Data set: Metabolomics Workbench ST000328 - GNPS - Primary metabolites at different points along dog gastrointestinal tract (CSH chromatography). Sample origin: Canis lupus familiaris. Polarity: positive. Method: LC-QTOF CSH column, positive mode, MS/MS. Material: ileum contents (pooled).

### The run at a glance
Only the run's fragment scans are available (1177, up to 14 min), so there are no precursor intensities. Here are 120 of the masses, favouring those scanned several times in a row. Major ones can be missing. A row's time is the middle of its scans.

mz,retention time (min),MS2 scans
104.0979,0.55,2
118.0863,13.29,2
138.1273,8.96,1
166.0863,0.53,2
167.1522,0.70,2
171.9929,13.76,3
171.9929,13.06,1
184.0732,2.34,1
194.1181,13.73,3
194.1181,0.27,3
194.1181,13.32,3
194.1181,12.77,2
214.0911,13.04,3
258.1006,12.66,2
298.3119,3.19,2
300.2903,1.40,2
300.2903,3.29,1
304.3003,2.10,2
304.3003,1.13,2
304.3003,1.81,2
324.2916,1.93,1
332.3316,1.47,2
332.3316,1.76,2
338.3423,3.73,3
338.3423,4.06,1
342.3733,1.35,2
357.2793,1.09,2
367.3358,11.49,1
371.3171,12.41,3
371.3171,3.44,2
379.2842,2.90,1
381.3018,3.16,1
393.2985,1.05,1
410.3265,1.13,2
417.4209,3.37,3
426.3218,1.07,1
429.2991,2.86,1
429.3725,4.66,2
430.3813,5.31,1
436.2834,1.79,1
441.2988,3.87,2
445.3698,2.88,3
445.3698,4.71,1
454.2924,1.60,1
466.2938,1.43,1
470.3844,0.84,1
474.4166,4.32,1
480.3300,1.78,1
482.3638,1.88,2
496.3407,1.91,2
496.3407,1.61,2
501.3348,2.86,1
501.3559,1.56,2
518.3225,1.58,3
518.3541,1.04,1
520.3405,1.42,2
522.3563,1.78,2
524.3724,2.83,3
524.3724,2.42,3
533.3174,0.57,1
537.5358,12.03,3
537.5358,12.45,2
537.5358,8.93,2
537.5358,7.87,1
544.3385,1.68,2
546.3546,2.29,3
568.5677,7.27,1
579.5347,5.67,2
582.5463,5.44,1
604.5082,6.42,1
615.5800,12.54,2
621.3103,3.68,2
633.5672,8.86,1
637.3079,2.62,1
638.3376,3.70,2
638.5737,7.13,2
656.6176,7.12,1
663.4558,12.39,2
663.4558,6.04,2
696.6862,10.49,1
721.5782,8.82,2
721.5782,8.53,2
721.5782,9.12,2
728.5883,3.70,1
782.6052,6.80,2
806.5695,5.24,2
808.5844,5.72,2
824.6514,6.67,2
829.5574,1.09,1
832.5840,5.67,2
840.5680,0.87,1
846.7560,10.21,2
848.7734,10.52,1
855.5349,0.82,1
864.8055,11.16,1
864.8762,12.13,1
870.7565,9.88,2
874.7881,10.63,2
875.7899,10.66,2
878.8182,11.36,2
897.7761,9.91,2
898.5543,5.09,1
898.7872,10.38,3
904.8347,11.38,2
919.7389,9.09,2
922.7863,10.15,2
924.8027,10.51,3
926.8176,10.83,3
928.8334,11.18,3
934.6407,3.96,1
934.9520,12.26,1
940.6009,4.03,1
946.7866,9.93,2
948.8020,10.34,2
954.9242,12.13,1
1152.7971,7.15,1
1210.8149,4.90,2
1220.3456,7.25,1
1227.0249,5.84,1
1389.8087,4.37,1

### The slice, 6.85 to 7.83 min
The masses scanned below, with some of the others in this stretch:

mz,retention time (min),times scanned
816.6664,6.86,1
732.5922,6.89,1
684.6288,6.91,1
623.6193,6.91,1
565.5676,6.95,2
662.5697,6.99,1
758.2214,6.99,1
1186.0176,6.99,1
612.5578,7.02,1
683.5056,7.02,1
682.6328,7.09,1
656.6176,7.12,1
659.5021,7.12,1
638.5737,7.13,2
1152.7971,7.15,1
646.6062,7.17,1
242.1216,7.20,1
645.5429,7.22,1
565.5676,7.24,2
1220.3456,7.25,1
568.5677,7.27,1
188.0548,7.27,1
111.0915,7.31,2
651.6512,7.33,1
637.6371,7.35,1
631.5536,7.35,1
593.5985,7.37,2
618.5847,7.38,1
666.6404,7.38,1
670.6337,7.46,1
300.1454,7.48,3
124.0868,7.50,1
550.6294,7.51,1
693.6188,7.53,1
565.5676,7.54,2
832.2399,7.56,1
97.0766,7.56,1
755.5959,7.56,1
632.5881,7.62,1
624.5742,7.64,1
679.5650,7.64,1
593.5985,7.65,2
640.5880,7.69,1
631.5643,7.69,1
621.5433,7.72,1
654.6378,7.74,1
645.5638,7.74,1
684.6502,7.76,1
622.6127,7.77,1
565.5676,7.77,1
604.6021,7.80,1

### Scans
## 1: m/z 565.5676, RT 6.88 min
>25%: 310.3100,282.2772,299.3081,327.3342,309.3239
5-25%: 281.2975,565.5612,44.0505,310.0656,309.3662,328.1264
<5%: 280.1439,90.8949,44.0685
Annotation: Tentative composition C36H73N2O2+. The call may need more than this one scan. Estimated probability 0.83.
Structure candidates for C36H72N2O2 [M+H]+, most likely first: N-[2-(hexadecanoylamino)ethyl]octadecanamide, CCCCCCCCCCCCCCCCCC(=O)NCCNC(=O)CCCCCCCCCCCCCCC, p=11%; CCCCCCCCCCCCCCCC(=O)NCCN(CC)C(=O)CCCCCCCCCCCCCCC (in silico), p=5%; not listed, p=84%
Peak assignments: m/z 565.5612 C36H73N2O2+ precursor; m/z 310.3100 C20H40NO+; m/z 309.3239 C20H41N2+; m/z 282.2772 C18H36NO+

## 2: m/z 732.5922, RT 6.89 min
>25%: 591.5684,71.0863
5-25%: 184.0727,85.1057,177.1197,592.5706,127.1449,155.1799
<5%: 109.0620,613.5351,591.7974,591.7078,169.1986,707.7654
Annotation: Tentative composition C41H83NO7P+. Estimated probability 0.89. Likely class: Glycerophospholipids.
Peak assignments: m/z 591.5684 C39H75O3+ (loss of C2H8NO4P); m/z 184.0727 C5H15NO4P+; m/z 71.0863 C5H11+

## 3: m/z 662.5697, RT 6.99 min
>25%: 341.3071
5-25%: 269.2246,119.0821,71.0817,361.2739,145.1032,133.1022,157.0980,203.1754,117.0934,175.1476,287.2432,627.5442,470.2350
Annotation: Tentative composition C41H76NO5+. A better scan would help confirm this. Estimated probability 0.78.
Peak assignments: m/z 361.2739 C23H37O3+; m/z 341.3071 C24H39N+•; m/z 269.2246 C20H29+; m/z 175.1476 C13H19+

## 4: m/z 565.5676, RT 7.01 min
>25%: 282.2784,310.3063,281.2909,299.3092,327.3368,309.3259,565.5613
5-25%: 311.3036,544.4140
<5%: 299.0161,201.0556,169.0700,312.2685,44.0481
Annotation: [M+H]+ of C36H72N2O2; probably N-[2-(hexadecanoylamino)ethyl]octadecanamide, CCCCCCCCCCCCCCCCCC(=O)NCCNC(=O)CCCCCCCCCCCCCCC or a near isomer. Estimated probability 0.73. Likely class: Fatty Acyls. A better scan would help confirm this.
Peak assignments: m/z 565.5613 C36H73N2O2+ precursor; m/z 327.3368 C20H43N2O+; m/z 311.3036 C19H39N2O+; m/z 309.3259 C20H41N2+; m/z 282.2784 C18H36NO+

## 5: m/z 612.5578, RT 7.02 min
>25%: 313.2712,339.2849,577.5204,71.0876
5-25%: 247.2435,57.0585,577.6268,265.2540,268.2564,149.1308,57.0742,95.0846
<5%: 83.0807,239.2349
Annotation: Tentative composition C37H74NO5+. The call may need more than this one scan.

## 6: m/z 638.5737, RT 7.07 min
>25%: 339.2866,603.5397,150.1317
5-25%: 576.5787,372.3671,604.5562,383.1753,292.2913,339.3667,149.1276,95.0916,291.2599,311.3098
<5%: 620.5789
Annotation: Likely formula C39H72O5 ([M+NH4]+, ion C39H76NO5+).

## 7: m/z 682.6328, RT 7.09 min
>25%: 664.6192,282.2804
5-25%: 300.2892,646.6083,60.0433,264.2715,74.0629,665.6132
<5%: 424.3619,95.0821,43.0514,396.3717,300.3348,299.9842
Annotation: Likely formula C42H83NO5 ([M+H]+, ion C42H84NO5+). A better scan would help confirm this. Estimated probability 0.79.
Peak assignments: m/z 664.6192 C42H82NO4+ (loss of H2O); m/z 646.6083 C42H80NO3+ (loss of 2 H2O); m/z 300.2892 C18H38NO2+; m/z 60.0433 C2H6NO+

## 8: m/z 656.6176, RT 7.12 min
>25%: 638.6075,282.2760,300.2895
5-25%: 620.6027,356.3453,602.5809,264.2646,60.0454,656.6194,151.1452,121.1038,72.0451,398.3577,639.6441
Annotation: Tentative composition C40H82NO5+. A better scan would help confirm this. Estimated probability 0.74.
Peak assignments: m/z 656.6194 C40H82NO5+ precursor; m/z 638.6075 C40H80NO4+ (loss of H2O); m/z 300.2895 C18H38NO2+; m/z 72.0451 C3H6NO+

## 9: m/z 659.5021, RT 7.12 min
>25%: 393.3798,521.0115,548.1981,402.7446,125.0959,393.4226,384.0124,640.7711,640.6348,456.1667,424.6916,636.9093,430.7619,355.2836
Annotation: Appears at about the same time as scan 6, and together they fit one molecule, C39H72O5, as [M+NH4]+ there and [M+K]+ here. So this ion is probably C39H72KO5+.

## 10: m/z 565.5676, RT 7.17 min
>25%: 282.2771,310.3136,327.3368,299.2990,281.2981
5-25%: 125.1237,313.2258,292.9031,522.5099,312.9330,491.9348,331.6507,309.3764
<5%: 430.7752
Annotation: Ion formula C36H73N2O2+; adduct and structure open. A better scan would help confirm this.

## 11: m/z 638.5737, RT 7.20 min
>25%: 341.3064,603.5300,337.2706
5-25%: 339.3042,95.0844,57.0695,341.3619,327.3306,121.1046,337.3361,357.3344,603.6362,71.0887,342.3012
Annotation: Ion formula C39H76NO5+; adduct and structure open. Estimated probability 1.00.
Peak assignments: m/z 603.5300 C39H71O4+ (loss of H2O + NH3); m/z 357.3344 C22H45O3+; m/z 341.3064 C24H39N+•; m/z 339.3042 C25H39+; m/z 95.0844 C7H11+; m/z 57.0695 C4H9+

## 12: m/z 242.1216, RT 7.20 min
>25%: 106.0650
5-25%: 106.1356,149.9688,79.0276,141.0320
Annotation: Likely formula C12H19NO2S ([M+H]+, ion C12H20NO2S+). Estimated probability 0.81. Likely class: Benzene and substituted derivatives.
Peak assignments: m/z 106.0650 C7H8N+ (loss of C5H12O2S)

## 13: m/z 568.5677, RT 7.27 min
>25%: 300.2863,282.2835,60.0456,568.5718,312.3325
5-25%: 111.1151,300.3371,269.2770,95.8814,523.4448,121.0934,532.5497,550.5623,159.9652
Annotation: Ion formula C36H74NO3+; adduct and structure open. Some main peaks are unassigned, so the spectrum may be mixed.

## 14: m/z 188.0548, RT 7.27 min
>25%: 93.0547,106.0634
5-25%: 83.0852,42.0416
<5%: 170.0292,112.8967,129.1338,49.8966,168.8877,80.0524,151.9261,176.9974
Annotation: By mass alone: 93.0547 C3H9O3+. No formula scored well. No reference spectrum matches.

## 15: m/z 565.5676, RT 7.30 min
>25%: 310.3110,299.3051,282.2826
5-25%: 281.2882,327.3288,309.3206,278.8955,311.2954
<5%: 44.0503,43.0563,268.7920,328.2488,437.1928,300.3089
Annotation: Ion formula C36H73N2O2+; adduct and structure open. A better scan would help confirm this.

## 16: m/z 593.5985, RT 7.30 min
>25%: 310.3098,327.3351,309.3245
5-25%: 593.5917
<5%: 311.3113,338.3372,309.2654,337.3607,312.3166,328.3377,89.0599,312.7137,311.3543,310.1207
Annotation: Likely formula C38H76N2O2 ([M+H]+, ion C38H77N2O2+). Estimated probability 0.99.
Structure candidates for C38H76N2O2 [M+H]+, most likely first: CCCCCCCCCCCCCCCCCC(=O)NCCNC(=O)CCCCCCCCCCCCCCCCC, p=55%; not listed, p=45%
Peak assignments: m/z 593.5917 C38H77N2O2+ precursor; m/z 327.3351 C20H43N2O+; m/z 310.3098 C20H40NO+; m/z 309.3245 C20H41N2+

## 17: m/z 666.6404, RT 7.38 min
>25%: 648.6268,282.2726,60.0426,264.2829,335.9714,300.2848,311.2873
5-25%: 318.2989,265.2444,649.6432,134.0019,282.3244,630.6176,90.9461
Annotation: Likely formula C42H83NO4 ([M+H]+, ion C42H84NO4+). Some main peaks are unassigned, so the spectrum may be mixed.

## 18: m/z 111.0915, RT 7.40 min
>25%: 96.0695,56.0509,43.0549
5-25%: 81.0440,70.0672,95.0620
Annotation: Tentative composition C6H11N2+. A better scan would help confirm this.

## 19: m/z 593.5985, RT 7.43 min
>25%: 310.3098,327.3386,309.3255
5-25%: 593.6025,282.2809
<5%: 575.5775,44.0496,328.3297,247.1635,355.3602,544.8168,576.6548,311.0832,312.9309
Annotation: [M+H]+ of C38H76N2O2; a weak lead is CCCCCCCCCCCCCCCCCC(=O)NCCNC(=O)CCCCCCCCCCCCCCCCC or something close to it. A better scan would help confirm this. Estimated probability 0.61.
Peak assignments: m/z 593.6025 C38H77N2O2+ precursor; m/z 310.3098 C20H40NO+; m/z 309.3255 C20H41N2+

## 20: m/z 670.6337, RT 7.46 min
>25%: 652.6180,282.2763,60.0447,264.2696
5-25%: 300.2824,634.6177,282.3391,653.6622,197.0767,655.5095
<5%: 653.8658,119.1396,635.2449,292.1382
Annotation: Tentative composition C41H84NO5+.

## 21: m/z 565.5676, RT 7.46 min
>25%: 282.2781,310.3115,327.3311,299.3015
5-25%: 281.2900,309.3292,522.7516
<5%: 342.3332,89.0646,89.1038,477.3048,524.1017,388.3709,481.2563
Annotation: Ion formula C36H73N2O2+; adduct and structure open. A better scan would help confirm this.

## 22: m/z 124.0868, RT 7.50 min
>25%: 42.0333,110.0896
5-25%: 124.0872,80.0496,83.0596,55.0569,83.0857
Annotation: Likely formula C6H9N3 ([M+H]+, ion C6H10N3+). Estimated probability 0.80.
Structure candidates for C6H9N3 [M+H]+, most likely first: 2,4,6-trimethyl-1,3,5-triazine, Cc1nc(C)nc(C)n1, p=35%; not listed, p=65%
Peak assignments: m/z 124.0872 C6H10N3+ precursor; m/z 83.0596 C4H7N2+ (loss of C2H3N); m/z 80.0496 C5H6N+ (loss of CH4N2); m/z 42.0333 C2H4N+ (loss of C4H6N2)

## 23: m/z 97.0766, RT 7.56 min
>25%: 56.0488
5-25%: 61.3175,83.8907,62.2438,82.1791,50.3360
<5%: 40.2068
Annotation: Ion formula C5H9N2+; adduct and structure open. A better scan would help confirm this. Estimated probability 0.95.
Peak assignments: m/z 56.0488 C3H6N+ (loss of C2H3N)

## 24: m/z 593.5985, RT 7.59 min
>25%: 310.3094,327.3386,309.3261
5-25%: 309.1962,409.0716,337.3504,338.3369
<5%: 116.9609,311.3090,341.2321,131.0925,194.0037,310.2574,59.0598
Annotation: [M+H]+ of C38H76N2O2; a weak lead is CCCCCCCCCCCCCCCCCC(=O)NCCNC(=O)CCCCCCCCCCCCCCCCC or something close to it. Estimated probability 0.61. Likely class: Fatty Acyls. A better scan would help confirm this.
Peak assignments: m/z 310.3094 C20H40NO+; m/z 309.3261 C20H41N2+

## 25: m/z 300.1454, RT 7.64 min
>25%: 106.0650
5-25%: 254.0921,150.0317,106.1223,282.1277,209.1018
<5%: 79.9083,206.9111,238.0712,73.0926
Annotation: By mass alone: 106.0650 C7H8N+. Formula candidates: C14H22NO6+, score 0.42. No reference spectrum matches.

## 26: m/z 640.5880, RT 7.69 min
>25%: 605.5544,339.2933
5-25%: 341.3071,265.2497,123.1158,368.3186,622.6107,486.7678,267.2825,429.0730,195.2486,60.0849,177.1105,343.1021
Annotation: Ion formula C39H78NO5+; adduct and structure open.

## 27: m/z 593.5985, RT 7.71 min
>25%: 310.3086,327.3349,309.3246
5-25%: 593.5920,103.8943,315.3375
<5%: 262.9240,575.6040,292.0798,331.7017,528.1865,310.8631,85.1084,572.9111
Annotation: Likely formula C38H76N2O2 ([M+H]+, ion C38H77N2O2+). Estimated probability 0.96. Likely class: Fatty Acyls.
Structure candidates for C38H76N2O2 [M+H]+, most likely first: CCCCCCCCCCCCCCCCCC(=O)NCCNC(=O)CCCCCCCCCCCCCCCCC, p=53%; not listed, p=47%
Peak assignments: m/z 593.5920 C38H77N2O2+ precursor; m/z 327.3349 C20H43N2O+; m/z 310.3086 C20H40NO+; m/z 309.3246 C20H41N2+

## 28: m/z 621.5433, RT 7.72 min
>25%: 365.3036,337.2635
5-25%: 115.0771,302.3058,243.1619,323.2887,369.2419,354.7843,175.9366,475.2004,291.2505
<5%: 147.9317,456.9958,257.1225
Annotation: Tentative composition C39H73O5+.
Peak assignments: m/z 365.3036 C23H41O3+

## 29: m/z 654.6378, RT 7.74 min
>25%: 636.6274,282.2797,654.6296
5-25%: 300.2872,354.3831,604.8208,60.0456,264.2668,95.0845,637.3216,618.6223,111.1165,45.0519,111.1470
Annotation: A weak lead: Cer 41:0;O3, C41H83NO4, [M+H]+. A better scan would help confirm this. Estimated probability 0.55.
Peak assignments: m/z 654.6296 C41H84NO4+ precursor; m/z 636.6274 C41H82NO3+ (loss of H2O); m/z 300.2872 C18H38NO2+; m/z 264.2668 C18H34N+; m/z 111.1165 C8H15+; m/z 95.0845 C7H11+

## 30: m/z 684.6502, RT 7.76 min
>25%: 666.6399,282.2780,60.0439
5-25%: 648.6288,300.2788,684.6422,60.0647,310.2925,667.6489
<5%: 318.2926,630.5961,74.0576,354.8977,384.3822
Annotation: A weak lead: Cer 42:0;O4, C42H85NO5, [M+H]+. Estimated probability 0.53.
Peak assignments: m/z 684.6422 C42H86NO5+ precursor; m/z 666.6399 C42H84NO4+ (loss of H2O); m/z 648.6288 C42H82NO3+ (loss of 2 H2O); m/z 384.3822 C24H50NO2+; m/z 300.2788 C22H36+•; m/z 282.2780 C18H36NO+; m/z 60.0439 C2H6NO+

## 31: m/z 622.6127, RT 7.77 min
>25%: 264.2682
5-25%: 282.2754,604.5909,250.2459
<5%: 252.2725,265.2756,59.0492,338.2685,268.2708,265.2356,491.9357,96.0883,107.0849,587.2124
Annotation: A weak lead: Cer 40:1;O2, C40H79NO3, [M+H]+. A better scan would help confirm this. Estimated probability 0.67.
Peak assignments: m/z 264.2682 C18H34N+; m/z 59.0492 C3H7O+

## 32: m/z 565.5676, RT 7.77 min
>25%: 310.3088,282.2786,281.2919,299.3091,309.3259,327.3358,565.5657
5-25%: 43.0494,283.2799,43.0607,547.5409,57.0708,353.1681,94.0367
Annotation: Likely formula C36H72N2O2 ([M+H]+, ion C36H73N2O2+). A better scan would help confirm this. Estimated probability 0.73.
Structure candidates for C36H72N2O2 [M+H]+, most likely first: N-[2-(hexadecanoylamino)ethyl]octadecanamide, CCCCCCCCCCCCCCCCCC(=O)NCCNC(=O)CCCCCCCCCCCCCCC, p=27%; N-[4-(hexadecanoylamino)butyl]hexadecanamide, CCCCCCCCCCCCCCCC(=O)NCCCCNC(=O)CCCCCCCCCCCCCCC, p=6%; not listed, p=67%
Peak assignments: m/z 565.5657 C36H73N2O2+ precursor; m/z 327.3358 C20H43N2O+; m/z 310.3088 C20H40NO+; m/z 309.3259 C20H41N2+; m/z 282.2786 C18H36NO+

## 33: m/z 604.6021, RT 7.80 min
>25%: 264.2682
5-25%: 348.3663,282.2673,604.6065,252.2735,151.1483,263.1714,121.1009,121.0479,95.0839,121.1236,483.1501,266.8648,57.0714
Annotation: Comes out with scan 31, and together they fit one molecule, C40H79NO3, as [M+H]+ there and [M+H-H2O]+ here. Fragments are those of a ceramide. Mass fits Cer 18:1;O2/22:0, C40H79NO3, as [M+H-H2O]+.
Peak assignments: m/z 604.6065 C40H78NO2+ precursor; m/z 264.2682 C18H34N+; m/z 151.1483 C11H19+; m/z 121.1009 C9H13+

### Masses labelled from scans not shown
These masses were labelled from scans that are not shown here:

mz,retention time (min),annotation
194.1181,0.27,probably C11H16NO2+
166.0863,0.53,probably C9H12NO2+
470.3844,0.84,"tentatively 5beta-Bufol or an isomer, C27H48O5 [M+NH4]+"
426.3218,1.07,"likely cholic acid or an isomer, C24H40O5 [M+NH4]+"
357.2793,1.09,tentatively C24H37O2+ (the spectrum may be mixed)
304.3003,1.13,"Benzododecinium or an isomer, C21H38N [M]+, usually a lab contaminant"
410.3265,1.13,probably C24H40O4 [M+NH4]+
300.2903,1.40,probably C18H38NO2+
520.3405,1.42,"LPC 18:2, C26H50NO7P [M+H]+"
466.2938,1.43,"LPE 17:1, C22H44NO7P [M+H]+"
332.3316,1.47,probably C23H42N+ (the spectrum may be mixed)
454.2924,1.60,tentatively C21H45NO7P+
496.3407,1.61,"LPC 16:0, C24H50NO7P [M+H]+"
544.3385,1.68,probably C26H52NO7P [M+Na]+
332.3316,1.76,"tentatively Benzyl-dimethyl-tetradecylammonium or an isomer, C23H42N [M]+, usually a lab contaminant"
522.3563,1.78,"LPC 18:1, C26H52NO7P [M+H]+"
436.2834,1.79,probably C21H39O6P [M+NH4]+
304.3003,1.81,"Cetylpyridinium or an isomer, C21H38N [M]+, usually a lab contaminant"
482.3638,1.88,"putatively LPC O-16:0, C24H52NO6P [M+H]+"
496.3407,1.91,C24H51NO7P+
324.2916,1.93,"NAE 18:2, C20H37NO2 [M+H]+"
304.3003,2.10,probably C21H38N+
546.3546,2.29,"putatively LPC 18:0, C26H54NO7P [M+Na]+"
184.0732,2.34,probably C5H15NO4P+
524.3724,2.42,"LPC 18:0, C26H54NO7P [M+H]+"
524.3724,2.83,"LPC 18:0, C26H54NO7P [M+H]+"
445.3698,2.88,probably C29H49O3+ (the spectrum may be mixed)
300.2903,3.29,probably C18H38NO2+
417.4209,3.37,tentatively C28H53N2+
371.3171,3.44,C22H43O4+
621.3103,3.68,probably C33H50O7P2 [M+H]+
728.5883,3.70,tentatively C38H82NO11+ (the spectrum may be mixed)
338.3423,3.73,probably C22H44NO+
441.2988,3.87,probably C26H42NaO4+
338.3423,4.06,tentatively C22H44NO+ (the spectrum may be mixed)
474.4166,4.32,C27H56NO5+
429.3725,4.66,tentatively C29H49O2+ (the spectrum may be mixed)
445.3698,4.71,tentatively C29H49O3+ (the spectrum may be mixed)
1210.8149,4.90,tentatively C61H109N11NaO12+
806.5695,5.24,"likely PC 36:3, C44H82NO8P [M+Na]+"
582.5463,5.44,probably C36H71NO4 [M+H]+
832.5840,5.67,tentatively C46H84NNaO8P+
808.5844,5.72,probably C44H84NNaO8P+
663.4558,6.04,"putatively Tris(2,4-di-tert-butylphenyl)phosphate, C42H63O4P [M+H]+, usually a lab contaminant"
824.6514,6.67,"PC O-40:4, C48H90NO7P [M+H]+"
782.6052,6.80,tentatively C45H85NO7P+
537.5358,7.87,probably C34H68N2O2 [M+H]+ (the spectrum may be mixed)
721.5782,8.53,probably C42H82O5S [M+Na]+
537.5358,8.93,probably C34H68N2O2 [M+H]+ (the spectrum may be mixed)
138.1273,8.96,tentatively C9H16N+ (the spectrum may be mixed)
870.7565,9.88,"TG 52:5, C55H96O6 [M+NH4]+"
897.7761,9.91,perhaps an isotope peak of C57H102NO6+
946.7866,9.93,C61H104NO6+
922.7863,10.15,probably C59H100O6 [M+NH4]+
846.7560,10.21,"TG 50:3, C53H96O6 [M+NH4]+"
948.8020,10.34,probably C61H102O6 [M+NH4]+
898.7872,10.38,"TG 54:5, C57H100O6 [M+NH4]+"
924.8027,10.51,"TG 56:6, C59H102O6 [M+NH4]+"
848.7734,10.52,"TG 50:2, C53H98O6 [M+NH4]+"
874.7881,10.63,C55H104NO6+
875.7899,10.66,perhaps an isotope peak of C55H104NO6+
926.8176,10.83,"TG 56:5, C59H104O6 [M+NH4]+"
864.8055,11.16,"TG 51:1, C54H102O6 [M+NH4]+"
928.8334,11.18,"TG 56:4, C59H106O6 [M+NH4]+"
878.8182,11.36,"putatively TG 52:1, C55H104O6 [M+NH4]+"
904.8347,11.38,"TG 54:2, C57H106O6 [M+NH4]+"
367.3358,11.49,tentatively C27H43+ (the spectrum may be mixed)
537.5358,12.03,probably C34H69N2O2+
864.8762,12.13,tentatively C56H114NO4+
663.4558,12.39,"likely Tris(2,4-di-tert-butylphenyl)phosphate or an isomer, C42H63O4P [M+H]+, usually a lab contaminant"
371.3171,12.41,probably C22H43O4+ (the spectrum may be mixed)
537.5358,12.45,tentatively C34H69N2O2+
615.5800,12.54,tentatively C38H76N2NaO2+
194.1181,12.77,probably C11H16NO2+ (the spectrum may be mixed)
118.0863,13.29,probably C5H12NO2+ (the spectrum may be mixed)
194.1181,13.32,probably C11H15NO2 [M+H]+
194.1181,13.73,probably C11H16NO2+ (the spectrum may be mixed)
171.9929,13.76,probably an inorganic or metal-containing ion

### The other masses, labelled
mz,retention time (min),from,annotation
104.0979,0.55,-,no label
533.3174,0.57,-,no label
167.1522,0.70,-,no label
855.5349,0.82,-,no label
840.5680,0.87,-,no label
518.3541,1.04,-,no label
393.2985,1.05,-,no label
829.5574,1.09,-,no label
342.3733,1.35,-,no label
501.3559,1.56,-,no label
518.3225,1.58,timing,probably [M+Na]+ of the molecule that gives 496.3407 (LPC 16:0)
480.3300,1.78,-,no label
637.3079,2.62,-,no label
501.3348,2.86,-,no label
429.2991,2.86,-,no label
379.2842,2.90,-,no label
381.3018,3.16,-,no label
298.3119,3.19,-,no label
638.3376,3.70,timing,probably [M+NH4]+ of the molecule that gives 621.3103 (C33H50O7P2)
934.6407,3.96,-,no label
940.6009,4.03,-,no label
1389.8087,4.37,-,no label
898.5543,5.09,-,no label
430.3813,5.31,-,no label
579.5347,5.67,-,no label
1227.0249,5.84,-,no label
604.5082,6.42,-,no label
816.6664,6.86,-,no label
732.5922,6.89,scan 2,tentatively C41H83NO7P+
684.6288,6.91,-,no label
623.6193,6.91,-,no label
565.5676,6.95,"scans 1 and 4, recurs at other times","likely N-[2-(hexadecanoylamino)ethyl]octadecanamide or an isomer, C36H72N2O2 [M+H]+, usually a lab contaminant (perhaps background, or a peak's tail)"
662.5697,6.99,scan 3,tentatively C41H76NO5+
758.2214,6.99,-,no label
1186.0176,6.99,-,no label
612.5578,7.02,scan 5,tentatively C37H74NO5+
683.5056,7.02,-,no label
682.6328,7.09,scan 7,probably C42H83NO5 [M+H]+
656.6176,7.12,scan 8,tentatively C40H82NO5+
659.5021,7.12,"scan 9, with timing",probably [M+K]+ of the molecule that gives 638.5737 (C39H72O5)
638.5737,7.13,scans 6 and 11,probably C39H72O5 [M+NH4]+
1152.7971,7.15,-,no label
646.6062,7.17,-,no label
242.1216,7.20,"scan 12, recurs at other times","probably C12H19NO2S [M+H]+ (perhaps background, or a peak's tail)"
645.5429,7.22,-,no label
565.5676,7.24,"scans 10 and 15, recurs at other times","probably C36H73N2O2+ (perhaps background, or a peak's tail)"
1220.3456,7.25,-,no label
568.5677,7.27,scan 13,probably C36H74NO3+ (the spectrum may be mixed)
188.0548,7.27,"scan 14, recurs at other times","no label (perhaps background, or a peak's tail)"
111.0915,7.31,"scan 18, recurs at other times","tentatively C6H11N2+ (perhaps background, or a peak's tail)"
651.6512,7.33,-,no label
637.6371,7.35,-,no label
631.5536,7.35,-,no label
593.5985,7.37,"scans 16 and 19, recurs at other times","tentatively CCCCCCCCCCCCCCCCCC(=O)NCCNC(=O)CCCCCCCCCCCCCCCCC or an isomer, C38H76N2O2 [M+H]+, usually a lab contaminant (perhaps background, or a peak's tail)"
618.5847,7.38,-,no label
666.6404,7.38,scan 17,probably C42H83NO4 [M+H]+ (the spectrum may be mixed)
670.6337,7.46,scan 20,tentatively C41H84NO5+
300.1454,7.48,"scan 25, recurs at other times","no label (perhaps background, or a peak's tail)"
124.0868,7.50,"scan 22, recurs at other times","probably C6H9N3 [M+H]+ (perhaps background, or a peak's tail)"
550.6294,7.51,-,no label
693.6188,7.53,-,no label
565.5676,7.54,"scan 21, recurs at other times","probably C36H73N2O2+ (perhaps background, or a peak's tail)"
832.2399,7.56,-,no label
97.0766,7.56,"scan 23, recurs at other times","probably C5H9N2+ (perhaps background, or a peak's tail)"
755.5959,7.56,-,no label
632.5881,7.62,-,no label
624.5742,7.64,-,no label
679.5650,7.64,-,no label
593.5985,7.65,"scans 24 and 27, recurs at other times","tentatively CCCCCCCCCCCCCCCCCC(=O)NCCNC(=O)CCCCCCCCCCCCCCCCC or an isomer, C38H76N2O2 [M+H]+, usually a lab contaminant (perhaps background, or a peak's tail)"
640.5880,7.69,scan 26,probably C39H78NO5+
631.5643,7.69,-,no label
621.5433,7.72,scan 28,tentatively C39H73O5+
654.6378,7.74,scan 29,"tentatively Cer 41:0;O3, C41H83NO4 [M+H]+"
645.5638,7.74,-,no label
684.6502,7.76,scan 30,"tentatively Cer 42:0;O4, C42H85NO5 [M+H]+"
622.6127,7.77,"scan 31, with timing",probably [M+H]+ of the molecule that gives 604.6021 (Cer 18:1;O2/22:0)
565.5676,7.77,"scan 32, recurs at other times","probably C36H72N2O2 [M+H]+ (perhaps background, or a peak's tail)"
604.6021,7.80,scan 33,"Cer 18:1;O2/22:0, C40H79NO3 [M+H-H2O]+"
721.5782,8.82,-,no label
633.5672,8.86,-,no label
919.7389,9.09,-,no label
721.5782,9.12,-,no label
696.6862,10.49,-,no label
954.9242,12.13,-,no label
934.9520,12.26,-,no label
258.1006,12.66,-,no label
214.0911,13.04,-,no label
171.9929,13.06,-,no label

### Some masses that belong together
- At 1.61 min, 2 masses probably come from one molecule, LPC 16:0 (C24H50NO7P): 496.3407 [M+H]+ and 518.3225 [M+Na]+.
- At 3.68 min, 2 masses probably come from one molecule, C33H50O7P2: 621.3103 [M+H]+ and 638.3376 [M+NH4]+.
- At 7.13 min, 2 masses probably come from one molecule, C39H72O5: 638.5737 [M+NH4]+ and 659.5021 [M+K]+.
- At 7.80 min, 2 masses probably come from one molecule, Cer 18:1;O2/22:0 (C40H79NO3): 604.6021 [M+H-H2O]+ and 622.6127 [M+H]+.